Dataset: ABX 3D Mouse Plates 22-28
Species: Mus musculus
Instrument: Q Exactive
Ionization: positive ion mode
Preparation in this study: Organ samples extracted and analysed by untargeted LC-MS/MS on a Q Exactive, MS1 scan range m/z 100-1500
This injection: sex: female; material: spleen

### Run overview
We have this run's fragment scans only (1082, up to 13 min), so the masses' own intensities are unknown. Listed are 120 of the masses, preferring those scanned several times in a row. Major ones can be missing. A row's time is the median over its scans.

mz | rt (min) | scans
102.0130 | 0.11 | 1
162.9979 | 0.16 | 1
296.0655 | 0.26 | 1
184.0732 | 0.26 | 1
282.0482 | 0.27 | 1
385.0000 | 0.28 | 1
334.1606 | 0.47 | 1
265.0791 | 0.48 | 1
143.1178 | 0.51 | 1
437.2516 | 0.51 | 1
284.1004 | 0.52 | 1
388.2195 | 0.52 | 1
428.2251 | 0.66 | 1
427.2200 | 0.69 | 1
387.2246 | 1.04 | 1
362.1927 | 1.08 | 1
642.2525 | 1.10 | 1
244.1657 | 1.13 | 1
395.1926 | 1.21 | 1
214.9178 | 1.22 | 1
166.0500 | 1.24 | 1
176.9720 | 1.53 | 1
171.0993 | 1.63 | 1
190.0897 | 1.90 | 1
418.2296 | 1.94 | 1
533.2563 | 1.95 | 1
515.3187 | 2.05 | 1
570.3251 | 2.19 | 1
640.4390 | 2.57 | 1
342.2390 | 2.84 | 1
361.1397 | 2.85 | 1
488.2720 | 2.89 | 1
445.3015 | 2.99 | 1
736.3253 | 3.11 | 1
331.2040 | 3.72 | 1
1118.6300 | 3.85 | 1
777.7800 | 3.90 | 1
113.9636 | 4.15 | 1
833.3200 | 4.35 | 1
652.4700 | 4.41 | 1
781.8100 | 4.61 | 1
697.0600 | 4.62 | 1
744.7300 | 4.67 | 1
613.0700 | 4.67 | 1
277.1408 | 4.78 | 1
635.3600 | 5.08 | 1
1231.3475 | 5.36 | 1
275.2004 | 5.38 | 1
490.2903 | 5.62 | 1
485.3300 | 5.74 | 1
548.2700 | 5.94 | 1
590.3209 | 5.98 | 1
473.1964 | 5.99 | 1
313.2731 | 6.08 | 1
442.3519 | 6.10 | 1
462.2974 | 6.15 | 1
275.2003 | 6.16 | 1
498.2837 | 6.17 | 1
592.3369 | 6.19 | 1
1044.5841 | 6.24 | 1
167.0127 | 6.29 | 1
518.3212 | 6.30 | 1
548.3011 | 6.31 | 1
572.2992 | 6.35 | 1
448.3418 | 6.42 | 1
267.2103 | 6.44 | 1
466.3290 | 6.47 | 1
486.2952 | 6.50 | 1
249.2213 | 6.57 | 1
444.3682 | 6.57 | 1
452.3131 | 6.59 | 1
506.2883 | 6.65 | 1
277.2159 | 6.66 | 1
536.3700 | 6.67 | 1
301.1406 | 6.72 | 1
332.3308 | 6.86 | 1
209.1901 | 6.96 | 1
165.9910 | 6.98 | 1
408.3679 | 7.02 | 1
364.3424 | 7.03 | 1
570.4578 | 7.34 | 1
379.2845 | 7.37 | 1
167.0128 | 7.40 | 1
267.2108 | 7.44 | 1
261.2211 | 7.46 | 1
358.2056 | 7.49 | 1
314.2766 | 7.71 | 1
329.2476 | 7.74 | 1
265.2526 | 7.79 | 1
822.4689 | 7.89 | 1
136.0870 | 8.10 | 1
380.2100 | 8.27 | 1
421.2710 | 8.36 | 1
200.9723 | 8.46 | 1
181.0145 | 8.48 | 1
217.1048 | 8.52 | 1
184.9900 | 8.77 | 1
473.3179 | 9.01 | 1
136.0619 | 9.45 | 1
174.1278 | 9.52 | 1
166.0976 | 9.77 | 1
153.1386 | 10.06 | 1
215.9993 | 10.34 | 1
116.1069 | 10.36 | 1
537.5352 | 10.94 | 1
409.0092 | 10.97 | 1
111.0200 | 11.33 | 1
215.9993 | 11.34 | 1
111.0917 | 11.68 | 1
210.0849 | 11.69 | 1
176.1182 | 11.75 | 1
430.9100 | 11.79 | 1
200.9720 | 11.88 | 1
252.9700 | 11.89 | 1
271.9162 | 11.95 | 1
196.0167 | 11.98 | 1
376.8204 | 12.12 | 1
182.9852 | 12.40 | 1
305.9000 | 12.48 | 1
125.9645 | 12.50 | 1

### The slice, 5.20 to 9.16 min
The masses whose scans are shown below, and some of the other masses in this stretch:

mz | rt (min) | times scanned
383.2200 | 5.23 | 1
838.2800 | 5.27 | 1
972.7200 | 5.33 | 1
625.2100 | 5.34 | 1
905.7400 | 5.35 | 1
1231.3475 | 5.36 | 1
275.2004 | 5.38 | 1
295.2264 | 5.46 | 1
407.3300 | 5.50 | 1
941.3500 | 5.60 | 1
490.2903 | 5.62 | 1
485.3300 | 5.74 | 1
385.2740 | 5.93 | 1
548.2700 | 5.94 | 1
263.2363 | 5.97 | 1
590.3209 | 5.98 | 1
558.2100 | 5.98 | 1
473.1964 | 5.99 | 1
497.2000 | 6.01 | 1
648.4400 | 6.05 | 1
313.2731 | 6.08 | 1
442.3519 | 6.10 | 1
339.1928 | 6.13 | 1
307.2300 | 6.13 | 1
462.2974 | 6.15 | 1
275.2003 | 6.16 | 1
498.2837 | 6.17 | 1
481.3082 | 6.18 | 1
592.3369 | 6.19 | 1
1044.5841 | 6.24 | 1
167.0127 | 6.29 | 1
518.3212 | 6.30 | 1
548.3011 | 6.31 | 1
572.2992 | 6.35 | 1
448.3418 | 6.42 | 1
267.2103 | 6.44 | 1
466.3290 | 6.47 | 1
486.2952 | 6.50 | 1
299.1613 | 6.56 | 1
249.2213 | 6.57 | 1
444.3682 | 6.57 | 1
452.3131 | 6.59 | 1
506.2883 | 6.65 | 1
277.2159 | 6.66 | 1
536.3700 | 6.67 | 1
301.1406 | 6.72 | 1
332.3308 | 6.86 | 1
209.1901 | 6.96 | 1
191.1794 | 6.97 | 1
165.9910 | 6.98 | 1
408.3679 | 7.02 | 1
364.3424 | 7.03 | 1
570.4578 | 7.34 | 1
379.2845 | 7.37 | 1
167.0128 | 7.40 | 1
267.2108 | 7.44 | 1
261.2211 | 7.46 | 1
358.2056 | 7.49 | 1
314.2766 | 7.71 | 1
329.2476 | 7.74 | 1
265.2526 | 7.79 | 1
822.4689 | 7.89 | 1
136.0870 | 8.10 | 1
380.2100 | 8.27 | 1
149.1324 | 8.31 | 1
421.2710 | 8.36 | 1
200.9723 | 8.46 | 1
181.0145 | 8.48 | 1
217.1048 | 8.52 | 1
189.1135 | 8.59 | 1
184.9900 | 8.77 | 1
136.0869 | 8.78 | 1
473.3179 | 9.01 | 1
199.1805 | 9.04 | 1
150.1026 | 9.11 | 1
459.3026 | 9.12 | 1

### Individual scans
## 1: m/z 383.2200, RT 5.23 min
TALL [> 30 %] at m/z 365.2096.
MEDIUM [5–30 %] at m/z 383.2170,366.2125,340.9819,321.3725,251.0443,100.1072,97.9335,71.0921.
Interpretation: Ion formula probably C22H32NaO4+. A better scan would help confirm this. Estimated probability 0.77.
Peak assignments: 365.2096 = C22H30NaO3+ (H2O lost) | 383.2170 = precursor
Candidates for C22H32O4 [M+Na]+, with the chance of each: CCCCCC=CCC(O)c1ccc(C=CC(O)CCCC(=O)O)cc1 (11%) | not listed (89%)

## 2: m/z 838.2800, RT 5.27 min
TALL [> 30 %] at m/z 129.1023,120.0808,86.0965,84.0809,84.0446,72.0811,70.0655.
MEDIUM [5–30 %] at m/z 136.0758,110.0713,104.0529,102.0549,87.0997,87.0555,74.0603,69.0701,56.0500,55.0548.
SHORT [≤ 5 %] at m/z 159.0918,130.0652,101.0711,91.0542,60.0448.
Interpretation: Fragments with one fitting formula: 136.0758 C8H10NO+, 129.1023 C6H13N2O+, 120.0808 C8H10N+, 110.0713 C5H8N3+, 102.0549 C4H8NO2+, 87.0555 C3H7N2O+, 86.0965 C5H12N+, 84.0809 C5H10N+, 84.0446 C4H6NO+, 74.0603 C3H8NO+, 72.0811 C4H10N+, 70.0655 C4H8N+, 69.0701 C5H9+, 56.0500 C3H6N+, 55.0548 C4H7+. Often a marker: 136.0758 (tyrosine immonium), 120.0808 (phenylalanine immonium), 110.0713 (histidine immonium); isomers are possible.

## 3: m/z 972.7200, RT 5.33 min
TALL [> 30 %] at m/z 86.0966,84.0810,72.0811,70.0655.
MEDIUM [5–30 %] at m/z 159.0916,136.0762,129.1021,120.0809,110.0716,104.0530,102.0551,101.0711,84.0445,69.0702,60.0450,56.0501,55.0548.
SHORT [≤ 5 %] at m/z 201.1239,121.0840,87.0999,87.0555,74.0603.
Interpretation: Fragments with one fitting formula: 159.0916 C10H11N2+, 136.0762 C8H10NO+, 129.1021 C6H13N2O+, 120.0809 C8H10N+, 110.0716 C5H8N3+, 102.0551 C4H8NO2+, 101.0711 C4H9N2O+, 86.0966 C5H12N+, 84.0810 C5H10N+, 84.0445 C4H6NO+, 72.0811 C4H10N+, 70.0655 C4H8N+, 69.0702 C5H9+, 60.0450 C2H6NO+, 56.0501 C3H6N+, 55.0548 C4H7+. Often a marker: 136.0762 (tyrosine immonium), 120.0809 (phenylalanine immonium), 110.0716 (histidine immonium); isomers are possible.

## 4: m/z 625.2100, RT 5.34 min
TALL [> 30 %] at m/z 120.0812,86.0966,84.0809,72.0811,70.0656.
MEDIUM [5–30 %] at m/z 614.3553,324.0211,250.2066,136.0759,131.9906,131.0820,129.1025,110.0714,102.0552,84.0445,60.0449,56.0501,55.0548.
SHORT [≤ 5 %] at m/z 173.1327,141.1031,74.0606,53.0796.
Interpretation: Fragments with one fitting formula: 136.0759 C8H10NO+, 131.0820 C5H11N2O2+, 129.1025 C6H13N2O+, 120.0812 C8H10N+, 110.0714 C5H8N3+, 102.0552 C4H8NO2+, 86.0966 C5H12N+, 84.0809 C5H10N+, 84.0445 C4H6NO+, 72.0811 C4H10N+, 70.0656 C4H8N+, 60.0449 C2H6NO+, 56.0501 C3H6N+, 55.0548 C4H7+. Often a marker: 136.0759 (tyrosine immonium), 120.0812 (phenylalanine immonium), 110.0714 (histidine immonium); isomers are possible. Ranked ion formulas (unconfirmed): C25H33N6O13+, score 0.22.

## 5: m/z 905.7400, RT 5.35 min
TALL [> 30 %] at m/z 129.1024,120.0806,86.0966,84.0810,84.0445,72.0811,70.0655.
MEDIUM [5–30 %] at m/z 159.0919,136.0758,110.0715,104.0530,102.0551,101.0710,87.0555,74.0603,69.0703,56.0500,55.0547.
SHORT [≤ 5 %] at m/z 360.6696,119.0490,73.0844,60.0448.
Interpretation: Fragments with one fitting formula: 159.0919 C10H11N2+, 136.0758 C8H10NO+, 129.1024 C6H13N2O+, 120.0806 C8H10N+, 110.0715 C5H8N3+, 102.0551 C4H8NO2+, 101.0710 C4H9N2O+, 87.0555 C3H7N2O+, 86.0966 C5H12N+, 84.0810 C5H10N+, 84.0445 C4H6NO+, 74.0603 C3H8NO+, 72.0811 C4H10N+, 70.0655 C4H8N+, 69.0703 C5H9+, 56.0500 C3H6N+, 55.0547 C4H7+. Often a marker: 136.0758 (tyrosine immonium), 120.0806 (phenylalanine immonium), 110.0715 (histidine immonium); isomers are possible.

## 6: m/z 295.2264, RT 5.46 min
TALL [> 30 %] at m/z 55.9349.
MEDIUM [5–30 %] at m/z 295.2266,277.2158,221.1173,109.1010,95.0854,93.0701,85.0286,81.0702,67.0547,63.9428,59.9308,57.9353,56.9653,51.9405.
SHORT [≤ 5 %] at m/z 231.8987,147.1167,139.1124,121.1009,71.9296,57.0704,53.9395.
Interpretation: The ion is C18H31O3+. Some main peaks are unassigned, so the spectrum may be mixed.

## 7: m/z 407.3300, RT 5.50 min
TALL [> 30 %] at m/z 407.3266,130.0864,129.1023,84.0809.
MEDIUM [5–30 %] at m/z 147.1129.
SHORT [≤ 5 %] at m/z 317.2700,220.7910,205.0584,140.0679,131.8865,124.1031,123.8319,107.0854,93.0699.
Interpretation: Fragments with one fitting formula: 147.1129 C6H15N2O2+, 130.0864 C6H12NO2+, 129.1023 C6H13N2O+, 84.0809 C5H10N+. Often a marker: 84.0809 (lysine or pipecolate immonium); isomers are possible.

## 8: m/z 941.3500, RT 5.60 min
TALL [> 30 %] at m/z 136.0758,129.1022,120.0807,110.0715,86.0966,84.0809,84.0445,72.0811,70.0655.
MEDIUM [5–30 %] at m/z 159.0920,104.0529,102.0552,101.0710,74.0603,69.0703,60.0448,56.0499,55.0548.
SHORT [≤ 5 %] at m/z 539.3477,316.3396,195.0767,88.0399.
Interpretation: Fragments with one fitting formula: 159.0920 C10H11N2+, 136.0758 C8H10NO+, 129.1022 C6H13N2O+, 120.0807 C8H10N+, 110.0715 C5H8N3+, 102.0552 C4H8NO2+, 101.0710 C4H9N2O+, 86.0966 C5H12N+, 84.0809 C5H10N+, 84.0445 C4H6NO+, 74.0603 C3H8NO+, 72.0811 C4H10N+, 70.0655 C4H8N+, 69.0703 C5H9+, 60.0448 C2H6NO+, 56.0499 C3H6N+, 55.0548 C4H7+. Often a marker: 136.0758 (tyrosine immonium), 120.0807 (phenylalanine immonium), 110.0715 (histidine immonium); isomers are possible.

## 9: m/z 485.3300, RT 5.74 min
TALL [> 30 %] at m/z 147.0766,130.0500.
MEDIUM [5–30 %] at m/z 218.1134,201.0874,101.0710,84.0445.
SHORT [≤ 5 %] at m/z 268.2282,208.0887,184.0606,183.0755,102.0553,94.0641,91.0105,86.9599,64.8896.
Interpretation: Fragments with one fitting formula: 147.0766 C5H11N2O3+, 130.0500 C5H8NO3+, 101.0710 C4H9N2O+, 84.0445 C4H6NO+.

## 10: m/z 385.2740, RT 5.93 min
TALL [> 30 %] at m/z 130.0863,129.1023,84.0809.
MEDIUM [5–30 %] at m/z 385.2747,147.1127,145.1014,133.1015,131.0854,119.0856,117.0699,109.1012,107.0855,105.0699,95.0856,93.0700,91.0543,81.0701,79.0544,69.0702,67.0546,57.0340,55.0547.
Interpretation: Fragments with one fitting formula: 147.1127 C6H15N2O2+, 145.1014 C11H13+, 133.1015 C10H13+, 131.0854 C10H11+, 130.0863 C6H12NO2+, 129.1023 C6H13N2O+, 119.0856 C9H11+, 117.0699 C9H9+, 109.1012 C8H13+, 107.0855 C8H11+, 105.0699 C8H9+, 95.0856 C7H11+, 93.0700 C7H9+, 91.0543 C7H7+, 84.0809 C5H10N+, 81.0701 C6H9+, 79.0544 C6H7+, 69.0702 C5H9+, 67.0546 C5H7+, 57.0340 C3H5O+, 55.0547 C4H7+. Often a marker: 91.0543 (benzyl or tropylium), 84.0809 (lysine or pipecolate immonium); isomers are possible.

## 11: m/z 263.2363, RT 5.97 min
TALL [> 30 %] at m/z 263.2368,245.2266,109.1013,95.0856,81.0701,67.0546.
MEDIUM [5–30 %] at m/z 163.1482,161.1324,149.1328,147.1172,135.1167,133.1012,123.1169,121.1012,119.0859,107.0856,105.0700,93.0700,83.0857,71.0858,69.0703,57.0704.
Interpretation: The ion is C18H31O+. Estimated probability 1.00.
Peak assignments: 57.0704 = C4H9+ | 67.0546 = C5H7+ (C13H24O lost) | 69.0703 = C5H9+ (C13H22O lost) | 71.0858 = C5H11+ (C13H20O lost) | 81.0701 = C6H9+ (C12H22O lost) | 83.0857 = C6H11+ (C12H20O lost) | 93.0700 = C7H9+ (C11H22O lost) | 95.0856 = C7H11+ (C11H20O lost) | 105.0700 = C8H9+ (C10H22O lost) | 107.0856 = C8H11+ (C10H20O lost) | 109.1013 = C8H13+ (C10H18O lost) | 119.0859 = C9H11+ (C9H20O lost) | 121.1012 = C9H13+ (C9H18O lost) | 123.1169 = C9H15+ (C9H16O lost) | 133.1012 = C10H13+ (C8H18O lost) | 135.1167 = C10H15+ (C8H16O lost) | 147.1172 = C11H15+ (C7H16O lost) | 149.1328 = C11H17+ (C7H14O lost) | 161.1324 = C12H17+ (C6H14O lost) | 163.1482 = C12H19+ (C6H12O lost) | 245.2266 = C18H29+ (H2O lost) | 263.2368 = precursor

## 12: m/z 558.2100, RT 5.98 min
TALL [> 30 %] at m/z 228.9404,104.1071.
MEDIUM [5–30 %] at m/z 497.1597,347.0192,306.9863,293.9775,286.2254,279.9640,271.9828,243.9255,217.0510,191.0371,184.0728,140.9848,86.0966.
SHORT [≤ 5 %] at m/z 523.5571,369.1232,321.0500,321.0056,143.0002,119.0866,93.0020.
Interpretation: Fragments with one fitting formula: 104.1071 C5H14NO+, 86.0966 C5H12N+. Often a marker: 104.1071 (choline); isomers are possible.

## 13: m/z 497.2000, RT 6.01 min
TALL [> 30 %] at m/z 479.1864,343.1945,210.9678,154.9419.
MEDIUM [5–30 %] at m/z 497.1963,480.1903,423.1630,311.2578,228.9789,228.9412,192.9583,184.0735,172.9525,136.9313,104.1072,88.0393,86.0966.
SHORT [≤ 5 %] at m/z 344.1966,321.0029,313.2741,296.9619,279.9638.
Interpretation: Fragments with one fitting formula: 104.1072 C5H14NO+, 88.0393 C3H6NO2+, 86.0966 C5H12N+.

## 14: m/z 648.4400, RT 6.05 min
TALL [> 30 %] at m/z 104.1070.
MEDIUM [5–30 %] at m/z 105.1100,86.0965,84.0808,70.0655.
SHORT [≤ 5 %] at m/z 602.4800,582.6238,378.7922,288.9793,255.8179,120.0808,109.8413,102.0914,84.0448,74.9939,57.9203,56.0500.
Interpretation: Fragments with one fitting formula: 104.1070 C5H14NO+, 86.0965 C5H12N+, 84.0808 C5H10N+, 70.0655 C4H8N+. Often a marker: 104.1070 (choline), 86.0965 (leucine or isoleucine immonium), 70.0655 (proline immonium); isomers are possible. Ranked ion formulas (unconfirmed): C44H58NO3+, score 0.16.

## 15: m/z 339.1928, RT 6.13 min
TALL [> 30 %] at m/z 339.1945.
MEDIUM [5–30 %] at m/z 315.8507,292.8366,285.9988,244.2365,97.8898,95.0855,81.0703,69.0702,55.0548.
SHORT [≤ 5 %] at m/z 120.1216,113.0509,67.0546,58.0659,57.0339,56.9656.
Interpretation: Ion formula probably C20H28NaO3+. A better scan would help confirm this.

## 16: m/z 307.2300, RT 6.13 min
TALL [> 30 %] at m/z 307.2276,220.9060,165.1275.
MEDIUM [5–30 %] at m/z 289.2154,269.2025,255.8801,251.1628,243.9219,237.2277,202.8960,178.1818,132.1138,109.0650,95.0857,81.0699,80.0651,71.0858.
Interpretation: Fragments with one fitting formula: 132.1138 C5H14N3O+, 95.0857 C7H11+, 81.0699 C6H9+, 71.0858 C5H11+.

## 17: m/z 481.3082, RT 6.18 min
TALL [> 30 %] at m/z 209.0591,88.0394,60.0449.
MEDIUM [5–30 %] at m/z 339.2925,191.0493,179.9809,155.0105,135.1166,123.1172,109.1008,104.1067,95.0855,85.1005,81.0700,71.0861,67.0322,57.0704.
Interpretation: Fragments with one fitting formula: 135.1166 C10H15+, 123.1172 C9H15+, 109.1008 C8H13+, 104.1067 C5H14NO+, 95.0855 C7H11+, 88.0394 C3H6NO2+, 81.0700 C6H9+, 71.0861 C5H11+, 60.0449 C2H6NO+, 57.0704 C4H9+.

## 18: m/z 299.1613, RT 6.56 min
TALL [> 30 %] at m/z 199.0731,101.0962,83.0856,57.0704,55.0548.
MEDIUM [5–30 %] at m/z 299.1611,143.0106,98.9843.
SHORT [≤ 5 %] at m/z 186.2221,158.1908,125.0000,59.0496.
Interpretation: Level 2: Bis(2-butoxyethyl) hydrogen phosphate | C12H27O6P | [M+H]+ | O(CCOCCCC)P(=O)(O)OCCOCCCC Regioisomers cannot be ruled out by MS2.
Peak assignments: 55.0548 = C4H7+ | 57.0704 = C4H9+ | 59.0496 = C3H7O+ | 83.0856 = C6H11+ | 98.9843 = H4O4P+ | 101.0962 = C6H13O+ (C6H15O5P lost) | 143.0106 = C2H8O5P+ (C10H20O lost) | 199.0731 = C6H16O5P+ (C6H12O lost) | 299.1611 = precursor

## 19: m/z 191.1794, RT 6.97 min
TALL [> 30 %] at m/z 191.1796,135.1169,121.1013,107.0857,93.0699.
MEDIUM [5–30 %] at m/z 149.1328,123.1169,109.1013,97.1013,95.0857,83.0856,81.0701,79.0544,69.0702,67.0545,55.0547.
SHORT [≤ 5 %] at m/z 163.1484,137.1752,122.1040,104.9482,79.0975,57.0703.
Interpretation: The ion is C14H23+. Estimated probability 1.00.
Peak assignments: 55.0547 = C4H7+ (C10H16 lost) | 67.0545 = C5H7+ (C9H16 lost) | 69.0702 = C5H9+ (C9H14 lost) | 79.0544 = C6H7+ (C8H16 lost) | 81.0701 = C6H9+ (C8H14 lost) | 83.0856 = C6H11+ (C8H12 lost) | 93.0699 = C7H9+ (C7H14 lost) | 95.0857 = C7H11+ (C7H12 lost) | 97.1013 = C7H13+ (C7H10 lost) | 107.0857 = C8H11+ (C6H12 lost) | 109.1013 = C8H13+ (C6H10 lost) | 121.1013 = C9H13+ (C5H10 lost) | 123.1169 = C9H15+ (C5H8 lost) | 135.1169 = C10H15+ (C4H8 lost) | 149.1328 = C11H17+ (C3H6 lost) | 191.1796 = precursor

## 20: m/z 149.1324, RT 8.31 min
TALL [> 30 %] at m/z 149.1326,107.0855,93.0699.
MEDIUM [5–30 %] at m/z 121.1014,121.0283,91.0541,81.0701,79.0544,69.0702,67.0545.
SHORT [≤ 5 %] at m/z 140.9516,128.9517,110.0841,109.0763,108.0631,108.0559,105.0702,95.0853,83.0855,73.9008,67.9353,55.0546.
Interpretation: The ion is C11H17+. Estimated probability 1.00.
Peak assignments: 67.0545 = C5H7+ (C6H10 lost) | 69.0702 = C5H9+ (C6H8 lost) | 79.0544 = C6H7+ (C5H10 lost) | 81.0701 = C6H9+ (C5H8 lost) | 91.0541 = C7H7+ (C4H10 lost) | 93.0699 = C7H9+ (C4H8 lost) | 95.0853 = C7H11+ (C4H6 lost) | 107.0855 = C8H11+ (C3H6 lost) | 121.1014 = C9H13+ (C2H4 lost) | 149.1326 = precursor

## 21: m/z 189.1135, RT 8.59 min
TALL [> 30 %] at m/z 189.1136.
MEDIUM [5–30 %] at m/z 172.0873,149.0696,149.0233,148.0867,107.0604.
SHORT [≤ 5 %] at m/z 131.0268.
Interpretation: The ion is C10H13N4+. Estimated probability 1.00.
Peak assignments: 107.0604 = C6H7N2+ (C4H6N2 lost) | 148.0867 = C8H10N3+ (C2H3N lost) | 172.0873 = C10H10N3+ (NH3 lost) | 189.1136 = precursor

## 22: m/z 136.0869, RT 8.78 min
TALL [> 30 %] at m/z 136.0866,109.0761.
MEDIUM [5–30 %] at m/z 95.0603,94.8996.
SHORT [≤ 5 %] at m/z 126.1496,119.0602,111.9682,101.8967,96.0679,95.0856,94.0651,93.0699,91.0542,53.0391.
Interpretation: The ion is C7H10N3+. Estimated probability 1.00.
Peak assignments: 53.0391 = C4H5+ (C3H5N3 lost) | 94.0651 = C6H8N+ (CH2N2 lost) | 95.0603 = C5H7N2+ (C2H3N lost) | 109.0761 = C6H9N2+ (HCN lost) | 119.0602 = C7H7N2+ (NH3 lost) | 136.0866 = precursor

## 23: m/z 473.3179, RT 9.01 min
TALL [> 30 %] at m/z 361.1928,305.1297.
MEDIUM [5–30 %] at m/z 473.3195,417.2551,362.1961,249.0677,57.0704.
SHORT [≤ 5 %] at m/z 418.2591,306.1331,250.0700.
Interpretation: C29H46O3P+; most likely C29H45O3P as [M+H]+. No structure assigned. Estimated probability 0.94. Class: Benzene and substituted derivatives.
Peak assignments: 57.0704 = C4H9+ | 249.0677 = C13H14O3P+ | 305.1297 = C17H22O3P+ (C12H24 lost) | 361.1928 = C21H30O3P+ (C8H16 lost) | 417.2551 = C25H38O3P+ (C4H8 lost) | 473.3195 = precursor
Candidates for C29H45O3P [M+H]+, with the chance of each: CC(C)(C)c1ccc(OP(C)(=O)Oc2ccc(C(C)(C)C)cc2C(C)(C)C)c(C(C)(C)C)c1 (25%) | bis(2,4-ditert-butylphenyl) methyl phosphite, COP(Oc1ccc(C(C)(C)C)cc1C(C)(C)C)Oc1ccc(C(C)(C)C)cc1C(C)(C)C (14%) | Cc1cc(C(C)(C)C)c(OP(O)Oc2ccc(C(C)(C)C)cc2C(C)(C)C)c(C(C)(C)C)c1 (11%) | not listed (50%)

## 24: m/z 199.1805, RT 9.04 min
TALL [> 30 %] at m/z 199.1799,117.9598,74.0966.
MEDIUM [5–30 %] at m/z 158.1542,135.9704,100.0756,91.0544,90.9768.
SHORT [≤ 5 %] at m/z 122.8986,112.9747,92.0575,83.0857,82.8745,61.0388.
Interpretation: C11H23N2O+; most likely C11H22N2O as [M+H]+. No structure assigned. Estimated probability 0.94.
Peak assignments: 74.0966 = C4H12N+ (C7H11NO lost) | 83.0857 = C6H11+ (C5H12N2O lost) | 91.0544 = C7H7+ | 100.0756 = C5H10NO+ (C6H13N lost) | 158.1542 = C9H20NO+ (C2H3N lost) | 199.1799 = precursor
Candidates for C11H22N2O [M+H]+, with the chance of each: 3-cyclohexyl-1,1-diethylurea, CCN(CC)C(=O)NC1CCCCC1 (38%) | not listed (62%)

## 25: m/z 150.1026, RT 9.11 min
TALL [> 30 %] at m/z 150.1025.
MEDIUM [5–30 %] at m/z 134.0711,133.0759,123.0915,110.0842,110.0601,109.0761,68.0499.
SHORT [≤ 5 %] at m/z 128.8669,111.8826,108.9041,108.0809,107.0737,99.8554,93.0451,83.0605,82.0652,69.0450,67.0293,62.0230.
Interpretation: The ion is C8H12N3+. Estimated probability 1.00.
Peak assignments: 67.0293 = C3H3N2+ (C5H9N lost) | 68.0499 = C4H6N+ (C4H6N2 lost) | 69.0450 = C3H5N2+ (C5H7N lost) | 82.0652 = C5H8N+ (C3H4N2 lost) | 83.0605 = C4H7N2+ (C4H5N lost) | 93.0451 = C5H5N2+ (C3H7N lost) | 108.0809 = C7H10N+ (CH2N2 lost) | 109.0761 = C6H9N2+ (C2H3N lost) | 123.0915 = C7H11N2+ (HCN lost) | 133.0759 = C8H9N2+ (NH3 lost) | 134.0711 = C7H8N3+ (CH4 lost) | 150.1025 = precursor

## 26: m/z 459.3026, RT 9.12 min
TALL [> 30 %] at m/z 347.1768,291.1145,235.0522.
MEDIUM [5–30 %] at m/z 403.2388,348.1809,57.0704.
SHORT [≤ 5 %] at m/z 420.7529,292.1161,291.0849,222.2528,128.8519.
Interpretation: C28H44O3P+; most likely C28H43O3P as [M+H]+. No structure assigned. Estimated probability 0.90.
Peak assignments: 57.0704 = C4H9+ | 235.0522 = C12H12O3P+ | 291.1145 = C16H20O3P+ (C12H24 lost) | 347.1768 = C20H28O3P+ (C8H16 lost) | 403.2388 = C24H36O3P+ (C4H8 lost)
Candidates for C28H43O3P [M+H]+, with the chance of each: bis(2,4-ditert-butylphenyl) hydrogen phosphite, CC(C)(C)c1ccc(OP(O)Oc2ccc(C(C)(C)C)cc2C(C)(C)C)c(C(C)(C)C)c1 (49%) | bis(3,5-ditert-butylphenyl) hydrogen phosphite, CC(C)(C)c1cc(OP(O)Oc2cc(C(C)(C)C)cc(C(C)(C)C)c2)cc(C(C)(C)C)c1 (3%) | bis(3,4-ditert-butylphenyl) hydrogen phosphite, CC(C)(C)c1ccc(OP(O)Oc2ccc(C(C)(C)C)c(C(C)(C)C)c2)cc1C(C)(C)C (3%) | not listed (45%)

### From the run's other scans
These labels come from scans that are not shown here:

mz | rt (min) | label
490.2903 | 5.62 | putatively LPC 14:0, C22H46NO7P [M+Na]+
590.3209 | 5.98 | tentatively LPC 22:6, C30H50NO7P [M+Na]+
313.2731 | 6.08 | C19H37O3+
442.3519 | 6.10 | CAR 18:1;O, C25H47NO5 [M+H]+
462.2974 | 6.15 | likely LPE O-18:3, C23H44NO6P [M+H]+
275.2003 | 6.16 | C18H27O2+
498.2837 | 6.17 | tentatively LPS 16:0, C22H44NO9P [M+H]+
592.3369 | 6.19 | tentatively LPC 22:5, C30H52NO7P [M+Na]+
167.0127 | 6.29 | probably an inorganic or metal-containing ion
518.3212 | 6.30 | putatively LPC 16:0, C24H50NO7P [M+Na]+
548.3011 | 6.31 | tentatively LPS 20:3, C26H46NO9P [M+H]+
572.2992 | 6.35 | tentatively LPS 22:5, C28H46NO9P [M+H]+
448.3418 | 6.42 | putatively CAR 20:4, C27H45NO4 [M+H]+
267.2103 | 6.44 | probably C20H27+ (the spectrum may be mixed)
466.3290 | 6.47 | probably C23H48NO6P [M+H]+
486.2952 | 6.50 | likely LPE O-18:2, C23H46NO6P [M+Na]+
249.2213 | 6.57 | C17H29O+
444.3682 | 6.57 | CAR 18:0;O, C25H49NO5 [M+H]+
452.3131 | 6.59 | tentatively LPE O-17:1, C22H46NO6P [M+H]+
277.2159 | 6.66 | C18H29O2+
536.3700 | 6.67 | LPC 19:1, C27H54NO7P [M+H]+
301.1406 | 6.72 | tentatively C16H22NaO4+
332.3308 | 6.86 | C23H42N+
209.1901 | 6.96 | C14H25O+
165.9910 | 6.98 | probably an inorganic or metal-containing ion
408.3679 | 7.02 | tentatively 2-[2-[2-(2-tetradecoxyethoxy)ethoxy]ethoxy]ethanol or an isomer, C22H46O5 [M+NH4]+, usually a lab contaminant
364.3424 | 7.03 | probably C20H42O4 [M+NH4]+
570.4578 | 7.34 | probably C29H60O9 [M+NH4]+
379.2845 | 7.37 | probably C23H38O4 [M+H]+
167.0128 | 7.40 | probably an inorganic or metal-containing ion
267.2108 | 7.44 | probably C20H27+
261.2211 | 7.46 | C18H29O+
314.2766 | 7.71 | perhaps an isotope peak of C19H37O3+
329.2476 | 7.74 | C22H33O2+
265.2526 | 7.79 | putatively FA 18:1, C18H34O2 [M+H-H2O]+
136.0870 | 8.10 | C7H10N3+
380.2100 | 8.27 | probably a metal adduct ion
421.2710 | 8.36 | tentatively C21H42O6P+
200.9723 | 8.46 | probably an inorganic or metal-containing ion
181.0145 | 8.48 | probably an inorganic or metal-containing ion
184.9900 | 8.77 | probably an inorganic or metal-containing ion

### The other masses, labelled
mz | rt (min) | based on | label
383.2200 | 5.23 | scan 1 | tentatively C22H32NaO4+
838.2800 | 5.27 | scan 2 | unknown
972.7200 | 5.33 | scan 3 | unknown
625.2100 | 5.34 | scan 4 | unknown
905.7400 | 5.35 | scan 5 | unknown
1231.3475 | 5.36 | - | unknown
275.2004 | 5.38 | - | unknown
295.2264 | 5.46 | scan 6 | probably C18H31O3+ (the spectrum may be mixed)
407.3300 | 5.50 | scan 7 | unknown
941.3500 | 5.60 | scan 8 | unknown
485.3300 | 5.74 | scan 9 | unknown
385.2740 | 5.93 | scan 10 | unknown
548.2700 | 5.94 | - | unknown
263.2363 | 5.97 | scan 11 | C18H31O+
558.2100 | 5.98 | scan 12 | unknown
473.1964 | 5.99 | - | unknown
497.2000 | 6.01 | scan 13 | unknown
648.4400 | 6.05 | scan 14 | unknown
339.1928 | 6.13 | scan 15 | tentatively C20H28NaO3+
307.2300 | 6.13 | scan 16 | unknown
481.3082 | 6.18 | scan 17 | unknown
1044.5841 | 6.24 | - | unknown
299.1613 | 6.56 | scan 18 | putatively Bis(2-butoxyethyl) hydrogen phosphate, C12H27O6P [M+H]+, usually a lab contaminant
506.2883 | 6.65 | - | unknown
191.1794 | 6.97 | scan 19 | C14H23+
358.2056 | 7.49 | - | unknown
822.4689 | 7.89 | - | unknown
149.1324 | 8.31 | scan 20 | C11H17+
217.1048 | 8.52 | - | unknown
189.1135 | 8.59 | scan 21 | C10H13N4+
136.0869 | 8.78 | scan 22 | C7H10N3+
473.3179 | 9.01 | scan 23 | probably C29H45O3P [M+H]+
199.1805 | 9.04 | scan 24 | probably C11H22N2O [M+H]+
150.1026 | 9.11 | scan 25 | C8H12N3+
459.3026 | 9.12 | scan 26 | probably C28H43O3P [M+H]+